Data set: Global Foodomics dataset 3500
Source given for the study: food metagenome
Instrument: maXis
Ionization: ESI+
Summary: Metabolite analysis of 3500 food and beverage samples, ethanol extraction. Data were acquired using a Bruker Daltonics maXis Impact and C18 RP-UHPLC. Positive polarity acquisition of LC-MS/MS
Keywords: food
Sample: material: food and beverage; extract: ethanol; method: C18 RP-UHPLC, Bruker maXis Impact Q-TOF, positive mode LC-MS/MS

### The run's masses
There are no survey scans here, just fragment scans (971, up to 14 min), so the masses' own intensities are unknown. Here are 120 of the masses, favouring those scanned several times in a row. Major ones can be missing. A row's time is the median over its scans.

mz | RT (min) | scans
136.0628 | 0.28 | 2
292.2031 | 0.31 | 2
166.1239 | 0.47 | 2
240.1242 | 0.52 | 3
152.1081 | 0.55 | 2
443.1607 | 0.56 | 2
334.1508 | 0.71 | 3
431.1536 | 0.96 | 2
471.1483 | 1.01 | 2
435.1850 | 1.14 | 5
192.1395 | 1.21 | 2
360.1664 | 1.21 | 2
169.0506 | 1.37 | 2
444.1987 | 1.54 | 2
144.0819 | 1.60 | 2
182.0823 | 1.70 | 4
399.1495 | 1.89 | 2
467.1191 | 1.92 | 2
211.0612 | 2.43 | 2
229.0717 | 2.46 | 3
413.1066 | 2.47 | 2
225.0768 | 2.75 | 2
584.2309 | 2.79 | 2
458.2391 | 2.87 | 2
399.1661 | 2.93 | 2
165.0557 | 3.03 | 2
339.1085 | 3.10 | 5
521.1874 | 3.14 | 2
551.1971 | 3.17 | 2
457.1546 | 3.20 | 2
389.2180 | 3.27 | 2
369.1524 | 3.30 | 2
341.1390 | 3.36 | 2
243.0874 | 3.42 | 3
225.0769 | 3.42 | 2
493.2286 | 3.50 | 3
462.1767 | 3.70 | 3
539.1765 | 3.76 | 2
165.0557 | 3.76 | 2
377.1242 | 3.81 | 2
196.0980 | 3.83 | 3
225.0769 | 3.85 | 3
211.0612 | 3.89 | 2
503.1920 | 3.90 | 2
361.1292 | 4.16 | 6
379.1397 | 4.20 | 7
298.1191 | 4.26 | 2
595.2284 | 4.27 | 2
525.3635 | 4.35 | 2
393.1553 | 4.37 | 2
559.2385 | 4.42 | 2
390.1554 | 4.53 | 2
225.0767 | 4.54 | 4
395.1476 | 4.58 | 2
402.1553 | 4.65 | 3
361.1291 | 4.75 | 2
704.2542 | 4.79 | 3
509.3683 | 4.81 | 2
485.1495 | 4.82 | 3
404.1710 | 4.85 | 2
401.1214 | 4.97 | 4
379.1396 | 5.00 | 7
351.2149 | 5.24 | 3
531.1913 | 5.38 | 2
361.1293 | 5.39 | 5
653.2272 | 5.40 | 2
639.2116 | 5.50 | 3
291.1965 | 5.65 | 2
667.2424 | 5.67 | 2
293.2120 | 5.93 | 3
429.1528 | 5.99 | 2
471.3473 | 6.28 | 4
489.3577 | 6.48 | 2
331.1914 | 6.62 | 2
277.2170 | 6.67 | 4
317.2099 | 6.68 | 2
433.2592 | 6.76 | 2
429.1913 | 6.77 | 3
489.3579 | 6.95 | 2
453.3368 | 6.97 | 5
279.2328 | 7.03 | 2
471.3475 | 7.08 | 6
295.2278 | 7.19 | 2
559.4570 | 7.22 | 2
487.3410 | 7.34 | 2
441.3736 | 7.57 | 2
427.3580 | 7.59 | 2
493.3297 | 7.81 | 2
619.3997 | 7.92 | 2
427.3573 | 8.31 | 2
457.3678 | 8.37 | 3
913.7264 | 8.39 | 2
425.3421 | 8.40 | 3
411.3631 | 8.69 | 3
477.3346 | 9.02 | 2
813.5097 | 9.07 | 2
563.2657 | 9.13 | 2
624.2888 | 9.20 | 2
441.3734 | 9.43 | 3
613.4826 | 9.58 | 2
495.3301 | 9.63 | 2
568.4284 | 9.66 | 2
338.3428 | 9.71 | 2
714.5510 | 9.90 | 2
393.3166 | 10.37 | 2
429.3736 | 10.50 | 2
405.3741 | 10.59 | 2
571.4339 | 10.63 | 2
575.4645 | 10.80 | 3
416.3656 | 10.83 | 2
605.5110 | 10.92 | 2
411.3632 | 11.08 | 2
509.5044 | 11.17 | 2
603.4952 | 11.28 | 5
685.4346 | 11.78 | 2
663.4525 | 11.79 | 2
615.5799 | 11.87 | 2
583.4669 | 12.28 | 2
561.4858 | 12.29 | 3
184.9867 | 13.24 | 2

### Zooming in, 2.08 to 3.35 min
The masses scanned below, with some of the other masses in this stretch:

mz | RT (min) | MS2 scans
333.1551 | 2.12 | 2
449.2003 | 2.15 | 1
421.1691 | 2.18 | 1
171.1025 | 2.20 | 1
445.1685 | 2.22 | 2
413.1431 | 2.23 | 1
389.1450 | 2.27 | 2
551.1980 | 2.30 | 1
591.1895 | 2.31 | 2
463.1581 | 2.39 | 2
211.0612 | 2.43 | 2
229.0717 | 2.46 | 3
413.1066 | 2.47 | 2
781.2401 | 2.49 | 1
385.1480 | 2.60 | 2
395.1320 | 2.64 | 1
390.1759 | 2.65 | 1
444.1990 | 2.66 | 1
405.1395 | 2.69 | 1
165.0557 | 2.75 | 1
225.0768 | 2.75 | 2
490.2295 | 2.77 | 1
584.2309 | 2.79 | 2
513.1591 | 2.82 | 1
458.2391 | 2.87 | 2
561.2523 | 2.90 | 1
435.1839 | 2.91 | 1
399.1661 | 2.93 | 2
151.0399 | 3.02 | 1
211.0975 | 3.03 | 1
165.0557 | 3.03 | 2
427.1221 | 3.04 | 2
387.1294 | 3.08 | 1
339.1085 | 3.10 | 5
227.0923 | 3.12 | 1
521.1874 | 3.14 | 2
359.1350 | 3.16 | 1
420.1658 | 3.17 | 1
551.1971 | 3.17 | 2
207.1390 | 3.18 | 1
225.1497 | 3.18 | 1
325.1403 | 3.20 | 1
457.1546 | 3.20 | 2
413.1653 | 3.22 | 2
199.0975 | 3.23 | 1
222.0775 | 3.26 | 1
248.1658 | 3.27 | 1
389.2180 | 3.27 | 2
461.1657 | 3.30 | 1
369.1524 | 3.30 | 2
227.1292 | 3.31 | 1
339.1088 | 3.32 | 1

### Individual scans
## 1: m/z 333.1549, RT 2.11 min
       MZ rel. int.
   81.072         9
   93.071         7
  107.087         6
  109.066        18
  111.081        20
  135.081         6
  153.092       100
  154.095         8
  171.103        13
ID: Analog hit: icariside B5 | CC1=CC(=O)CC(C)(C)C1(O)CCC(C)OC1OC(CO)C(O)C(O)C1O | [M+H]+ | delta -56.0626 | -C4H8. (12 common, 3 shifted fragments) So [M+H]+ of C15H24O8. The link is tentative.
Assigned peaks: 93.071: C7H9+ | 109.066: C7H9O+ | 111.081: C7H11O+ | 135.081: C9H11O+ | 153.092: C9H13O2+ | 171.103: C9H15O3+

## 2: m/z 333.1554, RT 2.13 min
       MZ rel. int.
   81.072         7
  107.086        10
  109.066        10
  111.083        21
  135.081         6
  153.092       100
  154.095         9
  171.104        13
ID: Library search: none. Tentative formulas, best first: C15H25O8+ 0.65. The first would be C15H24O8 as [M+H]+. Under C15H25O8+: assigned ions: 153.092 C9H13O2+, 135.081 C9H11O+, 109.066 C7H9O+, 107.086 C8H11+. Neutral losses: C6H10O5 to 171.104, C6H12O6 to 153.092.

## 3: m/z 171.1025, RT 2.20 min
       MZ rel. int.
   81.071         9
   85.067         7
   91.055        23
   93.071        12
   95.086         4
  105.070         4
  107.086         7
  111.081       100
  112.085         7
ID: Ion C9H15O3+, likely [M+H]+ of C9H14O3; structure open. Estimated probability 0.81.
Assigned peaks: 81.071: C6H9+ (C3H6O3 lost) | 91.055: C7H7+ | 93.071: C7H9+ (C2H6O3 lost) | 95.086: C7H11+ (C2H4O3 lost) | 105.070: C8H9+ | 107.086: C8H11+ (CH2O2 + H2O lost) | 111.081: C7H11O+ (C2H4O2 lost)

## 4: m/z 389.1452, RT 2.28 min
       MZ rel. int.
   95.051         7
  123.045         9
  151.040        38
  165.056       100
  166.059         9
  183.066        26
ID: Ion C17H25O10+, likely [M+H]+ of C17H24O10; structure open. Estimated probability 0.83. Likely class: Prenol lipids.
Assigned peaks: 123.045: C7H7O2+ | 151.040: C8H7O3+ | 165.056: C9H9O3+ | 183.066: C9H11O4+
Possible structures for C17H24O10 [M+H]+ (probability): CC=C1C(OC2OC(CO)C(O)CC2O)OC=C(C(=O)OC)C1CC(=O)O (in silico), p=13% | not listed, p=87%

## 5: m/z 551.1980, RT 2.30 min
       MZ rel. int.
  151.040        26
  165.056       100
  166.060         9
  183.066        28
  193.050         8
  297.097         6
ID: Ion C23H35O15+, likely [M+H]+ of C23H34O15; structure open. Estimated probability 0.91.
Assigned peaks: 151.040: C8H7O3+ | 165.056: C9H9O3+ | 183.066: C9H11O4+ | 193.050: C10H9O4+

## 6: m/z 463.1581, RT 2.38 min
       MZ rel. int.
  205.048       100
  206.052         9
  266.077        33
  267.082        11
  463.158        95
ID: Tentatively COc1cc(C(O)C(CO)Oc2c(OC)cc(C(O)C(O)CO)cc2OC)ccc1O (C21H28O10, [M+Na]+). Estimated probability 0.60.
Assigned peaks: 205.048: C9H10NaO4+ | 266.077: C11H15NaO6+• | 463.158: precursor
Possible structures for C21H28O10 [M+Na]+ (probability): COc1cc(C(O)C(CO)Oc2c(OC)cc(C(O)C(O)CO)cc2OC)ccc1O, p=60% | not listed, p=40%

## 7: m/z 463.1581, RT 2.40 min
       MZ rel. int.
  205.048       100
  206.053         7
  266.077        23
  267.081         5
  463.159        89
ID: Tentatively COc1cc(C(O)C(CO)Oc2c(OC)cc(C(O)C(O)CO)cc2OC)ccc1O (C21H28O10, [M+Na]+). Estimated probability 0.60.
Assigned peaks: 205.048: C9H10NaO4+ | 266.077: C11H15NaO6+• | 463.159: precursor
Possible structures for C21H28O10 [M+Na]+ (probability): COc1cc(C(O)C(CO)Oc2c(OC)cc(C(O)C(O)CO)cc2OC)ccc1O, p=60% | not listed, p=40%

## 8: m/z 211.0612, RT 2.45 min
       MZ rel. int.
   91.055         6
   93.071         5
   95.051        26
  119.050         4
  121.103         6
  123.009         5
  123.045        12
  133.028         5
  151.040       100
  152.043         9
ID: Tentative composition C10H11O5+. Estimated probability 0.51.
Assigned peaks: 91.055: C7H7+ | 93.071: C7H9+ | 95.051: C6H7O+ | 119.050: C8H7O+ (C2H4O4 lost) | 123.045: C7H7O2+ (C3H4O3 lost) | 151.040: C8H7O3+ (C2H4O2 lost)

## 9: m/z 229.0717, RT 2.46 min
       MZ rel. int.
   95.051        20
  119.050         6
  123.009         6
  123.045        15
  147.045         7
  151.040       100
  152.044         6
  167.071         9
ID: Ion C10H13O6+, likely [M+H]+ of C10H12O6; structure open. Estimated probability 0.96.
Assigned peaks: 95.051: C6H7O+ | 119.050: C8H7O+ | 123.045: C7H7O2+ | 147.045: C9H7O2+ | 151.040: C8H7O3+ (C2H6O3 lost) | 167.071: C9H11O3+ (CH2O3 lost)

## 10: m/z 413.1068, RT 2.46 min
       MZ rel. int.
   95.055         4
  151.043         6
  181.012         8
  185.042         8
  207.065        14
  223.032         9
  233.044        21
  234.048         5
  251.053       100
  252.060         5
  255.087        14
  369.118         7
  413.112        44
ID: Neutral formula C16H22O11 ([M+Na]+); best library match Secologanoside 7-methyl ester, SMILES C=CC1C(OC2OC(CO)C(O)C(O)C2O)OC=C(C(=O)O)C1CC(=O)O. No standard was run, so an isomer is possible. (Lipids and lipid-like molecules / Prenol lipids).
Assigned peaks: 181.012: C6H6NaO5+ | 185.042: C6H10NaO5+ | 207.065: C9H12NaO4+ | 233.044: C10H10NaO5+ | 251.053: C10H12NaO6+ | 369.118: C15H22NaO9+ (CO2 lost) | 413.112: precursor

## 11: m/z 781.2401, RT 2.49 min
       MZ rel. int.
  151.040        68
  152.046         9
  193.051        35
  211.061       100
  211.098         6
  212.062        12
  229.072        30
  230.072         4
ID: Tentative composition C32H45O22+. Estimated probability 0.70.
Assigned peaks: 151.040: C8H7O3+ | 193.051: C10H9O4+ | 211.061: C10H11O5+ | 211.098: C11H15O4+ | 229.072: C10H13O6+
Possible structures for C16H22O11 [2M+H]+ (probability): Secologanoside 7-methyl ester, C=CC1C(OC2OC(CO)C(O)C(O)C2O)OC=C(C(=O)O)C1CC(=O)O, p=14% | not listed, p=86%

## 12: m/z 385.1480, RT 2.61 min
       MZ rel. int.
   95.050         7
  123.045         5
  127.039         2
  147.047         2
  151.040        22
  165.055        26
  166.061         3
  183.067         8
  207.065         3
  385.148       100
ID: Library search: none. Tentative formulas, best first: C16H26NaO9+ 0.72. The first would be C16H26O9 as [M+Na]+. Under C16H26NaO9+: peaks explained: 207.065 C9H12NaO4+, 183.067 C9H11O4+, 165.055 C9H9O3+, 151.040 C8H7O3+, 127.039 C6H7O3+, 123.045 C7H7O2+, 95.050 C6H7O+.

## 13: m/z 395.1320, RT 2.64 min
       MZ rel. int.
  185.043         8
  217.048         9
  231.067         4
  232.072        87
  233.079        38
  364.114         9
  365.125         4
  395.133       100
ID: [M+Na]+, C17H24O9, COc1cc(C=CCO)cc(OC)c1OC1OC(CO)C(O)C(O)C1O, Syringin [level 2] Stereochemistry is not determined. Class: Organic oxygen compounds > Organooxygen compounds.
Assigned peaks: 185.043: C6H10NaO5+ | 217.048: C10H10NaO4+ | 232.072: C11H13NaO4+• | 233.079: C11H14NaO4+ | 364.114: C16H21NaO8+• | 395.133: precursor

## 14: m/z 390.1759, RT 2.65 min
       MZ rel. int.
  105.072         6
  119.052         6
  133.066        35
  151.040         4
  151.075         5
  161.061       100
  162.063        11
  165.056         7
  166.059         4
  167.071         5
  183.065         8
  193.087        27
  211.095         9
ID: Elutes with scan 13, and the two masses fit one molecule, C17H24O9, as [M+Na]+ there and [M+NH4]+ here. Neutral formula C17H24O9 ([M+NH4]+); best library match Syringin, SMILES COc1cc(C=CCO)cc(OC)c1OC1OC(CO)C(O)C(O)C1O. Stereochemistry is not determined. Compound class: Organooxygen compounds.
Assigned peaks: 133.066: C9H9O+ | 161.061: C10H9O2+ | 167.071: C9H11O3+ | 193.087: C11H13O3+

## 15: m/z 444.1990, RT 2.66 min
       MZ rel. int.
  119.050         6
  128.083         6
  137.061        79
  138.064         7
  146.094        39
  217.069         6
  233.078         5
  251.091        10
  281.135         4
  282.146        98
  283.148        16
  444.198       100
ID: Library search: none. Tentative formulas, best first: C19H30N3O9+ 0.39. Neutral losses: C6H10O5 to 282.146. Low-mass fragments fit 128.083 C5H10N3O+.

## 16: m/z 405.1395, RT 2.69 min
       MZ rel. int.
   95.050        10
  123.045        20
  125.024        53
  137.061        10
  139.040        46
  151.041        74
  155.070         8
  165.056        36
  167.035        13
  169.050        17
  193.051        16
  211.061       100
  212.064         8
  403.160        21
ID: [M+H]+ of C17H24O11; a weak lead is Kingiside, COC(=O)C1=COC(OC2OC(CO)C(O)C(O)C2O)C2C(C)OC(=O)CC12 or something close to it. Estimated probability 0.69. Likely class: Organooxygen compounds.
Assigned peaks: 95.050: C6H7O+ | 123.045: C7H7O2+ | 125.024: C6H5O3+ | 137.061: C8H9O2+ | 139.040: C7H7O3+ | 151.041: C8H7O3+ | 165.056: C9H9O3+ | 167.035: C8H7O4+ | 169.050: C8H9O4+ | 193.051: C10H9O4+ | 211.061: C10H11O5+

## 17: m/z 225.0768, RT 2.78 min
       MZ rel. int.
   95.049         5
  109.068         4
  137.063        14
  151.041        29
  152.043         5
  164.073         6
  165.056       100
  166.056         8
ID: [M+H]+ of C11H12O5; a weak lead is Sinapic acid, COc1cc(C=CC(=O)O)cc(OC)c1O or something close to it. This scan alone may not settle the call. Estimated probability 0.57.
Assigned peaks: 95.049: C6H7O+ | 165.056: C9H9O3+ (C2H4O2 lost)
Possible structures for C11H12O5 [M+H]+ (probability): Sinapic acid, COc1cc(C=CC(=O)O)cc(OC)c1O, p=40% | 3-(3-hydroxy-4,5-dimethoxyphenyl)prop-2-enoic acid, COc1cc(C=CC(=O)O)cc(O)c1OC, p=5% | not listed, p=55%

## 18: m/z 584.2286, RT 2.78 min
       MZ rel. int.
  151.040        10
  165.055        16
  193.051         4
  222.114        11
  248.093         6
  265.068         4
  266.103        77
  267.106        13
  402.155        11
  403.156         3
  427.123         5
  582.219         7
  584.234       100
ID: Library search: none. Tentative formulas, best first: C26H38N3O10S+ 0.09.

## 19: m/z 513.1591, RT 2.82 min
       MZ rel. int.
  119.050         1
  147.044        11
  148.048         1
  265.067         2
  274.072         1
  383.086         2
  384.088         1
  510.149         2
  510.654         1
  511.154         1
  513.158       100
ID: Tentative composition C21H30NaO13+. This ion alone may not settle the call. Estimated probability 0.75.
Assigned peaks: 119.050: C8H7O+ | 147.044: C9H7O2+ | 383.086: C13H19O13+

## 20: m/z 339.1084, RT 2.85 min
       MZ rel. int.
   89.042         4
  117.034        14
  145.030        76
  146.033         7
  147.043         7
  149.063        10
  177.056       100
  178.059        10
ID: [M+H-H2O]+ of C16H20O9; a weak lead is HY-N2723, COc1cc(C=CC(=O)OCC2OC(O)C(O)C(O)C2O)ccc1O or something close to it. Estimated probability 0.51. Likely class: Cinnamic acids and derivatives.
Assigned peaks: 117.034: C8H5O+ | 145.030: C9H5O2+ | 177.056: C10H9O3+
Possible structures for C16H20O9 [M+H-H2O]+ (probability): HY-N2723, COc1cc(C=CC(=O)OCC2OC(O)C(O)C(O)C2O)ccc1O, p=10% | Feruloyl Hexoside, COc1cc(C=CC(=O)OC2OC(CO)C(O)C(O)C2O)ccc1O, p=10% | not listed, p=80%

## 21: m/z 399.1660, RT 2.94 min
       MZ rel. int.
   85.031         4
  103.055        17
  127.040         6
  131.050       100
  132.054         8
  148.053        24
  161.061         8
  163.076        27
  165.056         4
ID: [M+H-H2O]+ of C19H28O10; a weak lead is COc1cc(C=CCO)ccc1OC(CO)COC1OC(CO)C(O)C(O)C1O or something close to it. Estimated probability 0.50.
Assigned peaks: 103.055: C8H7+ | 127.040: C6H7O3+ | 131.050: C9H7O+ | 148.053: C9H8O2+• | 161.061: C10H9O2+ | 163.076: C10H11O2+ | 165.056: C9H9O3+
Possible structures for C19H28O10 [M+H-H2O]+ (probability): COc1cc(C=CCO)ccc1OC(CO)COC1OC(CO)C(O)C(O)C1O, p=14% | COc1cc(C=CCOC(CO)COC2OC(CO)C(O)C(O)C2O)ccc1O, p=4% | not listed, p=82%

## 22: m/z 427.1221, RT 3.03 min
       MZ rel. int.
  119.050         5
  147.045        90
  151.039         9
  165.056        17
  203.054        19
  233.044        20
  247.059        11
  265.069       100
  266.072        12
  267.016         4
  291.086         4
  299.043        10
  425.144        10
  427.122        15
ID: Ion C17H24NaO11+, likely [M+Na]+ of C17H24O11; structure open. Estimated probability 0.94.
Assigned peaks: 119.050: C8H7O+ | 147.045: C9H7O2+ | 151.039: C8H7O3+ | 165.056: C9H9O3+ | 203.054: C6H12NaO6+ | 233.044: C10H10NaO5+ | 247.059: C11H12NaO5+ | 265.069: C11H14NaO6+ | 291.086: C13H16NaO6+ | 299.043: C12H11O9+ | 427.122: precursor

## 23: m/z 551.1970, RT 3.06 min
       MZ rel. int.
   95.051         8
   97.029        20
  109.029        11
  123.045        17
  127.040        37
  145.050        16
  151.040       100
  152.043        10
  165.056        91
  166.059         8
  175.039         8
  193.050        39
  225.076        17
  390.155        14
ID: Ion C23H35O15+, likely [M+H]+ of C23H34O15; structure open. Estimated probability 0.80.
Assigned peaks: 97.029: C5H5O2+ | 109.029: C6H5O2+ | 123.045: C7H7O2+ | 127.040: C6H7O3+ | 145.050: C6H9O4+ | 151.040: C8H7O3+ | 165.056: C9H9O3+ | 175.039: C10H7O3+ | 193.050: C10H9O4+ | 225.076: C11H13O5+ | 390.155: C17H26O10+•
Possible structures for C23H34O15 [M+H]+ (probability): C=CC1C(OC2OC(CO)C(O)C(O)C2O)OC=C(C(=O)OC)C1CC1OC2C(O)C(O)C(O)C(O)C2O1, p=8% | C=CC1C(OC2OC(CO)C(O)C(O)C2O)OC=C(C(=O)OC)C1CC1OCC2OC(O)C(O)C(O)C2O1, p=4% | COC(=O)C1=COC(OC2OC(CO)C(O)C(O)C2O)C2C(COC3OC(C)C(O)C(O)C3O)=CC(O)C12, p=4% | not listed, p=84%

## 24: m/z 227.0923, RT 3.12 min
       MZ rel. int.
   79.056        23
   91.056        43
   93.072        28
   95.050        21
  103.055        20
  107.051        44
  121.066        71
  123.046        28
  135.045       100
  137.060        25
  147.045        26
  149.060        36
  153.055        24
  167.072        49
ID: The ion is C11H15O5+. Estimated probability 0.99.
Assigned peaks: 95.050: C6H7O+ | 103.055: C8H7+ | 107.051: C7H7O+ | 121.066: C8H9O+ | 135.045: C8H7O2+ (C3H8O3 lost) | 137.060: C8H9O2+ (C3H6O3 lost) | 147.045: C9H7O2+ | 149.060: C9H9O2+ (C2H6O3 lost) | 153.055: C8H9O3+ (C3H6O2 lost) | 167.072: C9H11O3+ (C2H4O2 lost)

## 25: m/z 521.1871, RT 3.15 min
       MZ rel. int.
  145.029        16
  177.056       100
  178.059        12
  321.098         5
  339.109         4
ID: Ion C22H33O14+, likely [M+H]+ of C22H32O14; structure open. Estimated probability 0.99. Likely class: Fatty Acyls.
Assigned peaks: 145.029: C9H5O2+ | 177.056: C10H9O3+ | 339.109: C16H19O8+
Possible structures for C22H32O14 [M+H]+ (probability): COc1cc(C=CC(=O)OCC2OC(OCC(O)C(O)C(O)C(O)CO)C(O)C(O)C2O)ccc1O (in silico), p=18% | not listed, p=82%

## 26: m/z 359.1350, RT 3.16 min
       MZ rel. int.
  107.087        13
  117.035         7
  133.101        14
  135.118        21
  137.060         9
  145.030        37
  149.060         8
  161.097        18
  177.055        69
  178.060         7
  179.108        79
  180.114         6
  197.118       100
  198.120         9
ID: Tentative composition C16H23O9+. Estimated probability 0.59.
Assigned peaks: 107.087: C8H11+ | 117.035: C8H5O+ | 133.101: C10H13+ | 135.118: C10H15+ | 137.060: C8H9O2+ | 145.030: C9H5O2+ | 161.097: C11H13O+ | 177.055: C10H9O3+ | 179.108: C11H15O2+ | 197.118: C11H17O3+
Possible structures for C16H22O9 [M+H]+ (probability): Sibirate, COc1cc(C=CC(=O)OCC(O)C(O)C(O)C(O)CO)ccc1O, p=40% | not listed, p=60%

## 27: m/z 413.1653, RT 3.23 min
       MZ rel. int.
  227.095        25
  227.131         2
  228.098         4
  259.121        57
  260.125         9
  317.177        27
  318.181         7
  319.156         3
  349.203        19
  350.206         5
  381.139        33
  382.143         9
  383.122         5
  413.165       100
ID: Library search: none. Tentative formulas, best first: C21H25N4O3S+ 0.53. The first would be C21H24N4O3S as [M+H]+. Under C21H25N4O3S+: assigned product ions: 383.122 C19H19N4O3S+, 381.139 C20H21N4O2S+, 349.203 C21H25N4O+, 319.156 C19H19N4O+, 317.177 C20H21N4+, 259.121 C13H15N4O2+, 227.131 C13H15N4+.

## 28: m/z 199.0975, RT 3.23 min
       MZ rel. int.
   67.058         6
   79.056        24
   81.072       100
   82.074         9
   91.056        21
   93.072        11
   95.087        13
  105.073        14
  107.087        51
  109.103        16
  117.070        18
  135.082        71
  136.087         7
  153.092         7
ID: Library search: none. No confident formula. Neutral losses: CH2O2 + H2O to 135.082. Low-mass fragments fit 135.082 C9H11O+, 109.103 C8H13+, 95.087 C7H11+.

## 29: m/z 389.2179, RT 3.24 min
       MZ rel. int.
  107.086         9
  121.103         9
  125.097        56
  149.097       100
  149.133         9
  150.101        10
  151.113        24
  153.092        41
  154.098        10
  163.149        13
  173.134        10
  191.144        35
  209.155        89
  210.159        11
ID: Ion C19H33O8+, likely [M+H]+ of C19H32O8; structure open. Estimated probability 0.99. Likely class: Fatty Acyls.
Assigned peaks: 107.086: C8H11+ | 121.103: C9H13+ | 125.097: C8H13O+ | 149.097: C10H13O+ | 149.133: C11H17+ | 151.113: C10H15O+ | 153.092: C9H13O2+ | 163.149: C12H19+ | 173.134: C13H17+ | 191.144: C13H19O+ | 209.155: C13H21O2+

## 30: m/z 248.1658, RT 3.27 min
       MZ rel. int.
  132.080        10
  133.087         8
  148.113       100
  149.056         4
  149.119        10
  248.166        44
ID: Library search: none. Tentative formulas, best first: C15H22NO2+ 0.26. Low-mass fragments fit 148.113 C10H14N+.

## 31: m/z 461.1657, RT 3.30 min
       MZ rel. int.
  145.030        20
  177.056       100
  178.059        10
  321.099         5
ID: Ion C20H29O12+, likely [M+H]+ of C20H28O12; structure open. Estimated probability 0.99.
Assigned peaks: 145.030: C9H5O2+ | 177.056: C10H9O3+
Possible structures for C20H28O12 [M+H]+ (probability): COc1cc(C=CC(=O)OCC2OC(OCC(O)C(O)CO)C(O)C(O)C2O)ccc1O (in silico), p=23% | not listed, p=77%

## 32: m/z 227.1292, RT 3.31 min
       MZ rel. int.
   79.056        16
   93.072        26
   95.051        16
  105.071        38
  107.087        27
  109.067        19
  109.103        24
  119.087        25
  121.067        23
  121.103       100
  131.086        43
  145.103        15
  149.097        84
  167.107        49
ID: The ion is C12H19O4+. Estimated probability 0.96. Likely class: Fatty Acyls. This scan alone may not settle the call.
Assigned peaks: 105.071: C8H9+ | 119.087: C9H11+ | 131.086: C10H11+ | 145.103: C11H13+ | 149.097: C10H13O+ (C2H6O3 lost) | 167.107: C10H15O2+ (C2H4O2 lost)

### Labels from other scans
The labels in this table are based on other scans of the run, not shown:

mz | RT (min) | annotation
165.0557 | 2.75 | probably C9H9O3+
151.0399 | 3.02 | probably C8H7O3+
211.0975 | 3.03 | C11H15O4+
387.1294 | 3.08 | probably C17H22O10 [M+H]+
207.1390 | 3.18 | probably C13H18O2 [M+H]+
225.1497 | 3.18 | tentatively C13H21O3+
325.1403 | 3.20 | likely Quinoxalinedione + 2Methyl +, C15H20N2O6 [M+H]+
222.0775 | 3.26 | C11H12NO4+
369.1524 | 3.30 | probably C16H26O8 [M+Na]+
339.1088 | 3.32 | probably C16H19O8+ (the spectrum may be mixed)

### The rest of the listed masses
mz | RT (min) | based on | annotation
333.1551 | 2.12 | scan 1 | probably C15H24O8 [M+H]+
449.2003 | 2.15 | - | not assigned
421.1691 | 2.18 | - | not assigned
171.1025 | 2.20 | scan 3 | probably C9H14O3 [M+H]+
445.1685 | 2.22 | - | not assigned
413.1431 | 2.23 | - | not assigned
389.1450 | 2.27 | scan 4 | probably C17H24O10 [M+H]+
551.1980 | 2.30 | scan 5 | probably C23H34O15 [M+H]+
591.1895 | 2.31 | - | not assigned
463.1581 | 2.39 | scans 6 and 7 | tentatively COc1cc(C(O)C(CO)Oc2c(OC)cc(C(O)C(O)CO)cc2OC)ccc1O, C21H28O10 [M+Na]+
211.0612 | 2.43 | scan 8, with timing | probably [M+H-H2O]+ of the molecule that gives 229.0717 (C10H12O6)
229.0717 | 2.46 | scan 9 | probably C10H12O6 [M+H]+
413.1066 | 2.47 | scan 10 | putatively Secologanoside 7-methyl ester or an isomer, C16H22O11 [M+Na]+
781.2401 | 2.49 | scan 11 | tentatively C32H45O22+
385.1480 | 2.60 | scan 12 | not assigned
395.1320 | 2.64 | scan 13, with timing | probably [M+Na]+ of the molecule that gives 390.1759 (putatively Syringin or an isomer)
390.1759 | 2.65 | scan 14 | putatively Syringin or an isomer, C17H24O9 [M+NH4]+
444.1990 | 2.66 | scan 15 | not assigned
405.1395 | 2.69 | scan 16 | tentatively Kingiside or an isomer, C17H24O11 [M+H]+
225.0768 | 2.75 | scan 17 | tentatively Sinapic acid or an isomer, C11H12O5 [M+H]+
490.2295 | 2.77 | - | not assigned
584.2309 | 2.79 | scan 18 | not assigned
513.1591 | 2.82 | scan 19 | tentatively C21H30NaO13+
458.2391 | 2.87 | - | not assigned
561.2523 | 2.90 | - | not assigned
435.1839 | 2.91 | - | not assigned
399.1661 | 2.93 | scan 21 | tentatively COc1cc(C=CCO)ccc1OC(CO)COC1OC(CO)C(O)C(O)C1O or an isomer, C19H28O10 [M+H-H2O]+
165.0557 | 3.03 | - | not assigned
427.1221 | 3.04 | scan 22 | probably C17H24O11 [M+Na]+
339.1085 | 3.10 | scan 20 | tentatively HY-N2723 or an isomer, C16H20O9 [M+H-H2O]+
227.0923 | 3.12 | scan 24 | C11H15O5+
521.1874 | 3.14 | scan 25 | probably C22H32O14 [M+H]+
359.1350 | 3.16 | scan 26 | tentatively C16H23O9+
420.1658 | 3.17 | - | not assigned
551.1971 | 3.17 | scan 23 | probably C23H34O15 [M+H]+
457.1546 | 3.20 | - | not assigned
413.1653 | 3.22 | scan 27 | not assigned
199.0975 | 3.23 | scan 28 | not assigned
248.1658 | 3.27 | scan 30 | not assigned
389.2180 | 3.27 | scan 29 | probably C19H32O8 [M+H]+
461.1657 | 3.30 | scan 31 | probably C20H28O12 [M+H]+
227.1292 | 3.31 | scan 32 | probably C12H19O4+

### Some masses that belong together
- At 2.46 min, 2 masses probably come from one molecule, C10H12O6: 229.0717 [M+H]+ and 211.0612 [M+H-H2O]+.
- At 2.65 min, 2 masses probably come from one molecule, putatively Syringin or an isomer (C17H24O9): 390.1759 [M+NH4]+ and 395.1320 [M+Na]+.